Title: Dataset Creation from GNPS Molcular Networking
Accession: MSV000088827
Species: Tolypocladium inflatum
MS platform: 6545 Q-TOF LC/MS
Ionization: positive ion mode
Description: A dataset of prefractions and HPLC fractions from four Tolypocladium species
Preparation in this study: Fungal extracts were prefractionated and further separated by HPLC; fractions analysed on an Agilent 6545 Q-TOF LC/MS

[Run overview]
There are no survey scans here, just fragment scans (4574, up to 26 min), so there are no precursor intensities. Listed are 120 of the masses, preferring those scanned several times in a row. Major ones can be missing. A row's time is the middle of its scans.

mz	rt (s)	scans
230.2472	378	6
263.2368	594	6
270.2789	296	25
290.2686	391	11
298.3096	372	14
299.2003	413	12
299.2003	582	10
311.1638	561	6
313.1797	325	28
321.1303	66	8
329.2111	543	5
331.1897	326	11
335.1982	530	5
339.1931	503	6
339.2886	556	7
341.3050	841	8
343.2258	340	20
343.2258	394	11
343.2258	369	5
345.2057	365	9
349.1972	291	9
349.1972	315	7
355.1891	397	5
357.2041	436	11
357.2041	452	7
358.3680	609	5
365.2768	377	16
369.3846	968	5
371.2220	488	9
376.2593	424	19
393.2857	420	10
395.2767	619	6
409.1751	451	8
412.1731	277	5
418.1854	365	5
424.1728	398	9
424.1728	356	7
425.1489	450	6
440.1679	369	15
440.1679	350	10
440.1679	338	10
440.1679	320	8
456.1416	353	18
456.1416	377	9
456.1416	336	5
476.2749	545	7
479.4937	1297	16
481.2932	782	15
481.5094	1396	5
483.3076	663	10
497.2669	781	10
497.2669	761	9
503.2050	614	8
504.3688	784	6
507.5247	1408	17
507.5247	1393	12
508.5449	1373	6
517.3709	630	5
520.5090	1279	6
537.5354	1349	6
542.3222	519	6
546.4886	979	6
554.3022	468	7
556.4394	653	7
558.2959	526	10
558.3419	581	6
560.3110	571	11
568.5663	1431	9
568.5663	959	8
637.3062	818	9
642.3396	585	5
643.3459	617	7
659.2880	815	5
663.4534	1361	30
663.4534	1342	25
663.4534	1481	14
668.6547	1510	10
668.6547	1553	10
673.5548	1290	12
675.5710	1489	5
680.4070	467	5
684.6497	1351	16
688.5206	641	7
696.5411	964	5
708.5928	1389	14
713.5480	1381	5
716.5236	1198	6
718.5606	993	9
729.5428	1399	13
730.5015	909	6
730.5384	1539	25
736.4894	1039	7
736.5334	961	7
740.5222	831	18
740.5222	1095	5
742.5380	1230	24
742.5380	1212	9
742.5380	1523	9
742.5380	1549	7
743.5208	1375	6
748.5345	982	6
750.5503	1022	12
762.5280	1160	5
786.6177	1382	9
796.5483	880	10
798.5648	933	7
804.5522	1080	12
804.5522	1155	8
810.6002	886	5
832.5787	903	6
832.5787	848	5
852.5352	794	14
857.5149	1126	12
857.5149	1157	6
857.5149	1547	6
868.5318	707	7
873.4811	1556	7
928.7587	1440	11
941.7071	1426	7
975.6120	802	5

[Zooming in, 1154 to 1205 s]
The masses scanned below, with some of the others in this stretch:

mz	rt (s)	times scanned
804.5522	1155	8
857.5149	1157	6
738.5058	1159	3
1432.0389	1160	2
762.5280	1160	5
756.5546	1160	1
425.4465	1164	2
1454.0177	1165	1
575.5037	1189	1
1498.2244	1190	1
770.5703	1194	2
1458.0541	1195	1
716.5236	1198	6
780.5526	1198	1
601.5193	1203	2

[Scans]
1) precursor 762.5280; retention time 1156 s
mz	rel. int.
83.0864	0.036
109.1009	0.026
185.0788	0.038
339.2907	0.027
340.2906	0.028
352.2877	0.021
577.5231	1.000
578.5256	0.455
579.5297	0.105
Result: Ion formula C40H77NO10P+; adduct and structure open.

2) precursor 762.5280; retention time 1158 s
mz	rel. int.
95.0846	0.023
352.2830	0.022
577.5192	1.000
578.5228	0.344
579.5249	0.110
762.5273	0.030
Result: Level 3: PS 34:1 | C40H76NO10P | [M+H]+.
Fragment ions:
  577.5192: C37H69O4+
  762.5273: precursor

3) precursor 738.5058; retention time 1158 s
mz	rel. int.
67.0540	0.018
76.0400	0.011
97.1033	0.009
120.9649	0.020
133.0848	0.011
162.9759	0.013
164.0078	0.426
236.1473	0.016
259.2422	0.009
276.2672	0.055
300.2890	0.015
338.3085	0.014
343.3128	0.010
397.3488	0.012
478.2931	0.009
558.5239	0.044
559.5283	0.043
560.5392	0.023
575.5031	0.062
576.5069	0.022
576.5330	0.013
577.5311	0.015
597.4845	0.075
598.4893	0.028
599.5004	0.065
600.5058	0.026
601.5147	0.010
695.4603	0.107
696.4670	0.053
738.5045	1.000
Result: A weak lead: PE 34:2, C39H74NO8P, [M+Na]+. This scan alone may not settle the call.
Fragment ions:
  67.0540: C5H7+
  164.0078: C2H8NNaO4P+
  276.2672: C17H35NNa+
  559.5283: C34H71O5+
  575.5031: C37H67O4+
  597.4845: C37H66NaO4+
  599.5004: C37H68NaO4+
  738.5045: precursor

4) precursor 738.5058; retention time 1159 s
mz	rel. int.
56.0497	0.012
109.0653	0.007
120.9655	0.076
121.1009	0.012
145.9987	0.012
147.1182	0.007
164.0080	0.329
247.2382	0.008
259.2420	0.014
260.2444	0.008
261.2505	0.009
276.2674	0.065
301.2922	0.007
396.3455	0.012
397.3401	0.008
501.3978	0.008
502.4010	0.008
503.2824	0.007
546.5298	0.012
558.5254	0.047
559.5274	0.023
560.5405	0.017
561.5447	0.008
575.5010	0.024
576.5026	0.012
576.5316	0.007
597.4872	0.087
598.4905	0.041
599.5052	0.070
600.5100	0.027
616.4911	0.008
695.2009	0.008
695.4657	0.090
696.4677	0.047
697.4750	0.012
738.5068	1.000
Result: A weak lead: PE 34:2, C39H74NO8P, [M+Na]+. This scan alone may not settle the call.
Fragment ions:
  164.0080: C2H8NNaO4P+
  259.2420: C19H31+
  558.5254: C37H68NO2+
  560.5405: C37H70NO2+
  575.5010: C35H68NaO4+
  738.5068: precursor

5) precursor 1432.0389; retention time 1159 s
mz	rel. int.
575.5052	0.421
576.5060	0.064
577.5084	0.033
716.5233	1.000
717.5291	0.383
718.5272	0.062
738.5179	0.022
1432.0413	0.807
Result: Comes out with scan 3, and the two masses fit one molecule, C39H74NO8P, as [M+Na]+ there and [2M+H]+ here. So this ion is probably C78H149N2O16P2+.

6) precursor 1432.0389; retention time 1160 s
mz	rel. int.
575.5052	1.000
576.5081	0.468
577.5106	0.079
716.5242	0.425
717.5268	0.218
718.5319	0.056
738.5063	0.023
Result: Comes out with scan 3, and the two masses fit one molecule, C39H74NO8P, as [M+Na]+ there and [2M+H]+ here. The ion is then C78H149N2O16P2+.

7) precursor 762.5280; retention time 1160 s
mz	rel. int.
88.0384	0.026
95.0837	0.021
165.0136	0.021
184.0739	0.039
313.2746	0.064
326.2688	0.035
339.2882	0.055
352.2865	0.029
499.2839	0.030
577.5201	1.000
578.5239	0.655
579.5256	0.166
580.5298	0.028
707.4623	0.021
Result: Lipid: PS 34:1 (C40H76NO10P, [M+H]+).
Fragment ions:
  313.2746: C19H37O3+
  577.5201: C37H69O4+

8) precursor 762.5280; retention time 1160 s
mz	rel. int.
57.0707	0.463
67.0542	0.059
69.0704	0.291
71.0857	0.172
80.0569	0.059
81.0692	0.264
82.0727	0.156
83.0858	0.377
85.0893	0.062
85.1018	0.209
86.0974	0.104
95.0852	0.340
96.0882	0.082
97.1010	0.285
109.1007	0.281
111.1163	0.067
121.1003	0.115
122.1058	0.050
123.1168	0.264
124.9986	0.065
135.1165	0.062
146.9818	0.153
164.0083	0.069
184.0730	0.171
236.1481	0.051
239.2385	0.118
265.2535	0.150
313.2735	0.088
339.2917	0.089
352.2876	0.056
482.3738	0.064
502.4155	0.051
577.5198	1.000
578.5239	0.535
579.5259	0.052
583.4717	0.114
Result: Likely formula C40H76NO10P ([M+H]+, ion C40H77NO10P+). Likely class: Glycerophospholipids.
Fragment ions:
  57.0707: C4H9+
  67.0542: C5H7+
  69.0704: C5H9+
  71.0857: C5H11+
  81.0692: C6H9+
  83.0858: C6H11+
  85.1018: C6H13+
  86.0974: C5H12N+
  95.0852: C7H11+
  97.1010: C7H13+
  109.1007: C8H13+
  111.1163: C8H15+
  121.1003: C9H13+
  123.1168: C9H15+
  135.1165: C10H15+
  184.0730: C5H15NO4P+
  265.2535: C18H33O+
  313.2735: C19H37O3+
  577.5198: C37H69O4+

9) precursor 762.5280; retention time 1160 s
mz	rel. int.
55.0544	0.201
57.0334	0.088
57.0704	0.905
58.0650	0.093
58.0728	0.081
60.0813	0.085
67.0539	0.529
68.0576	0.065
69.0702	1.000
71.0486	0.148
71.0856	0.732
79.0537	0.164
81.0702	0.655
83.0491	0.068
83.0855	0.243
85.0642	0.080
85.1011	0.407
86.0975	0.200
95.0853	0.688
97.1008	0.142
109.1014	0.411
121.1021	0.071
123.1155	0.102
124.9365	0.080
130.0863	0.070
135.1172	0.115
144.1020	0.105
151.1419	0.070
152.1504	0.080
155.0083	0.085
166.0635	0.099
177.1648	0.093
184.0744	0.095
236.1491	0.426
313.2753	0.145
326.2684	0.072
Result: Likely formula C40H76NO10P ([M+H]+, ion C40H77NO10P+). This scan alone may not settle the call.
Fragment ions:
  55.0544: C4H7+
  57.0334: C3H5O+
  57.0704: C4H9+
  58.0650: C3H8N+
  60.0813: C3H10N+
  67.0539: C5H7+
  69.0702: C5H9+
  71.0486: C4H7O+
  71.0856: C5H11+
  79.0537: C6H7+
  81.0702: C6H9+
  83.0491: C5H7O+
  83.0855: C6H11+
  85.0642: C5H9O+
  85.1011: C6H13+
  95.0853: C7H11+
  97.1008: C7H13+
  109.1014: C8H13+
  121.1021: C9H13+
  130.0863: C6H12NO2+
  135.1172: C10H15+
  144.1020: C7H14NO2+
  166.0635: C5H13NO3P+
  177.1648: C13H21+
  184.0744: C5H15NO4P+
  236.1491: C10H22NO5+
  326.2684: C19H36NO3+

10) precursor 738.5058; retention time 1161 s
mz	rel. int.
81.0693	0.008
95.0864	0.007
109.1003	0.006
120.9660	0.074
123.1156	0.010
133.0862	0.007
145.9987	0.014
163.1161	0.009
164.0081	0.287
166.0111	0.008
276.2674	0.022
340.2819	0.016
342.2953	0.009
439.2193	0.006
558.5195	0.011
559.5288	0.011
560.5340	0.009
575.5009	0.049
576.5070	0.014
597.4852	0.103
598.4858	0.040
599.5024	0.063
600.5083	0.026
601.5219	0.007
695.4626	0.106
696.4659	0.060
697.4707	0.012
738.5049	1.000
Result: A weak lead: PE 34:2, C39H74NO8P, [M+Na]+. This scan alone may not settle the call.
Fragment ions:
  145.9987: C2H6NNaO3P+
  164.0081: C2H8NNaO4P+
  340.2819: C18H39NNaO3+
  575.5009: C35H68NaO4+
  597.4852: C37H66NaO4+
  599.5024: C37H68NaO4+
  695.4626: C37H69NaO8P+ loss of C2H5N
  738.5049: precursor

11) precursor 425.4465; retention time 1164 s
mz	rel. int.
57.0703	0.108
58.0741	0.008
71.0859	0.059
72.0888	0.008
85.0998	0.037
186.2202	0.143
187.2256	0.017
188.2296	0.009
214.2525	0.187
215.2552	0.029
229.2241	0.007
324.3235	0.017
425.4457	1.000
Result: Tentatively 1-dodecyl-3-tetradecylurea, CCCCCCCCCCCCCCNC(=O)NCCCCCCCCCCCC or a related isomer (C27H56N2O, [M+H]+). This scan alone may not settle the call.
Fragment ions:
  57.0703: C4H9+
  71.0859: C5H11+
  214.2525: C14H32N+
  425.4457: precursor

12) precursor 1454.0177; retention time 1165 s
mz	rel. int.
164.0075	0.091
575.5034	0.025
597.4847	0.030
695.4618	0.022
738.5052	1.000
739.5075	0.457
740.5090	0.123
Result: Ion formula probably C78H148N2NaO16P2+. This ion alone may not settle the call. Much of the strong signal is not assigned to this ion.

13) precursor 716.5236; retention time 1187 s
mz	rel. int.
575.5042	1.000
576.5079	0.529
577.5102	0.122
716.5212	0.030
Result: PE 34:2, C39H74NO8P, [M+H]+; phosphatidylethanolamine by its class-specific fragments.
Fragment ions:
  575.5042: C37H67O4+
  716.5212: precursor

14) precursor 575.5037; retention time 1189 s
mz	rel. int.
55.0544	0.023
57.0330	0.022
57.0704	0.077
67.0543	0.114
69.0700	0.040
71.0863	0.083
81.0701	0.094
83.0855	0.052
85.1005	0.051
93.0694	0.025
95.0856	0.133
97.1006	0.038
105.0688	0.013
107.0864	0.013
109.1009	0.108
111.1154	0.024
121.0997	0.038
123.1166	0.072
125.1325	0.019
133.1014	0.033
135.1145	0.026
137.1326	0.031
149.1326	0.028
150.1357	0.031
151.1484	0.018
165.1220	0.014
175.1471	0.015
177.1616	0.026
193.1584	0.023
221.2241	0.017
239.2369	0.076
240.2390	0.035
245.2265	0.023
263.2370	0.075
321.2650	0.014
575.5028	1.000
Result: Ion formula C37H67O4+; adduct and structure open. Likely class: Glycerolipids.
Fragment ions:
  55.0544: C4H7+
  57.0330: C3H5O+
  57.0704: C4H9+
  67.0543: C5H7+
  69.0700: C5H9+
  71.0863: C5H11+
  81.0701: C6H9+
  83.0855: C6H11+
  85.1005: C6H13+
  93.0694: C7H9+
  95.0856: C7H11+
  97.1006: C7H13+
  107.0864: C8H11+
  109.1009: C8H13+
  123.1166: C9H15+
  125.1325: C9H17+
  133.1014: C10H13+
  137.1326: C10H17+
  149.1326: C11H17+
  151.1484: C11H19+
  193.1584: C13H21O+
  239.2369: C16H31O+
  245.2265: C18H29+
  263.2370: C18H31O+
  575.5028: precursor

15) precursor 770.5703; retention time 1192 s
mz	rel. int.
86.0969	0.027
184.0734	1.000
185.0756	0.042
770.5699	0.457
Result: Likely formula C43H80NO8P ([M+H]+, ion C43H81NO8P+). Likely class: Glycerophospholipids.
Fragment ions:
  184.0734: C5H15NO4P+
  770.5699: precursor

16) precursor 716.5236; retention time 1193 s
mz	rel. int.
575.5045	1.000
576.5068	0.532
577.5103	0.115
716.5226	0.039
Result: Fragments are those of a phosphatidylethanolamine. Mass fits PE 34:2, C39H74NO8P, as [M+H]+.
Fragment ions:
  575.5045: C37H67O4+
  716.5226: precursor

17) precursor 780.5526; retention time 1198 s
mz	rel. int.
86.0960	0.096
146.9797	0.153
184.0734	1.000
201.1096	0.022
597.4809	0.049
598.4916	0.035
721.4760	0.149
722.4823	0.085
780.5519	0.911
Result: Ion formula probably C42H80NNaO8P+. Likely class: Glycerophospholipids.
Fragment ions:
  86.0960: C5H12N+
  780.5519: precursor

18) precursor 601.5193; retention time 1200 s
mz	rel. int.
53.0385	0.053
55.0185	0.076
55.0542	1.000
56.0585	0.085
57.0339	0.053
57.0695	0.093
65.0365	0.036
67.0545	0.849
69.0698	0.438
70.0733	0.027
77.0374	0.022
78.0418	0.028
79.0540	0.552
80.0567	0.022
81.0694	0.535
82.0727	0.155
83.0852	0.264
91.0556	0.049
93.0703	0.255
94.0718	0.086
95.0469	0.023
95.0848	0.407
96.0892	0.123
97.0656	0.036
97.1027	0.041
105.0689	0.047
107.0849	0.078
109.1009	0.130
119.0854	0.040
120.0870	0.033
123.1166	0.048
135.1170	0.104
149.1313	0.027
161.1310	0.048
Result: Likely formula C39H70O5 ([M+H-H2O]+, ion C39H69O4+). Likely class: Glycerolipids.
Fragment ions:
  53.0385: C4H5+
  55.0185: C3H3O+
  55.0542: C4H7+
  57.0339: C3H5O+
  57.0695: C4H9+
  67.0545: C5H7+
  69.0698: C5H9+
  79.0540: C6H7+
  81.0694: C6H9+
  83.0852: C6H11+
  93.0703: C7H9+
  95.0848: C7H11+
  107.0849: C8H11+
  109.1009: C8H13+
  123.1166: C9H15+
  135.1170: C10H15+

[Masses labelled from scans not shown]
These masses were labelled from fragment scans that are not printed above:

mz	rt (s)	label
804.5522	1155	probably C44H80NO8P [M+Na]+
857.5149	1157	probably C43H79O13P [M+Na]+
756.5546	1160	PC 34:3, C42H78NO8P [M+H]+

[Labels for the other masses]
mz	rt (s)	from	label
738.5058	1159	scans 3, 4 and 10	tentatively PE 34:2, C39H74NO8P [M+Na]+
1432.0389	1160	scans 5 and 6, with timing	probably [2M+H]+ of the molecule that gives 738.5058 (tentatively PE 34:2)
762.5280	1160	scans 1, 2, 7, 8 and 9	PS 34:1, C40H76NO10P [M+H]+
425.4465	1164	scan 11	tentatively 1-dodecyl-3-tetradecylurea or an isomer, C27H56N2O [M+H]+, usually a lab contaminant
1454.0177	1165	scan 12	tentatively C78H148N2NaO16P2+ (the spectrum may be mixed)
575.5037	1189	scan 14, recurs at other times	C37H67O4+ (perhaps background, or a peak's tail)
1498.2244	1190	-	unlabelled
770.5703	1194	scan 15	probably C43H80NO8P [M+H]+
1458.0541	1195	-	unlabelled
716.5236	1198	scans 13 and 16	PE 34:2, C39H74NO8P [M+H]+
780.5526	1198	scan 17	tentatively C42H80NNaO8P+
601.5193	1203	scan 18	probably C39H70O5 [M+H-H2O]+

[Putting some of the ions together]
- At 1159 s, 2 masses probably come from one molecule, tentatively PE 34:2 (C39H74NO8P): 738.5058 [M+Na]+ and 1432.0389 [2M+H]+.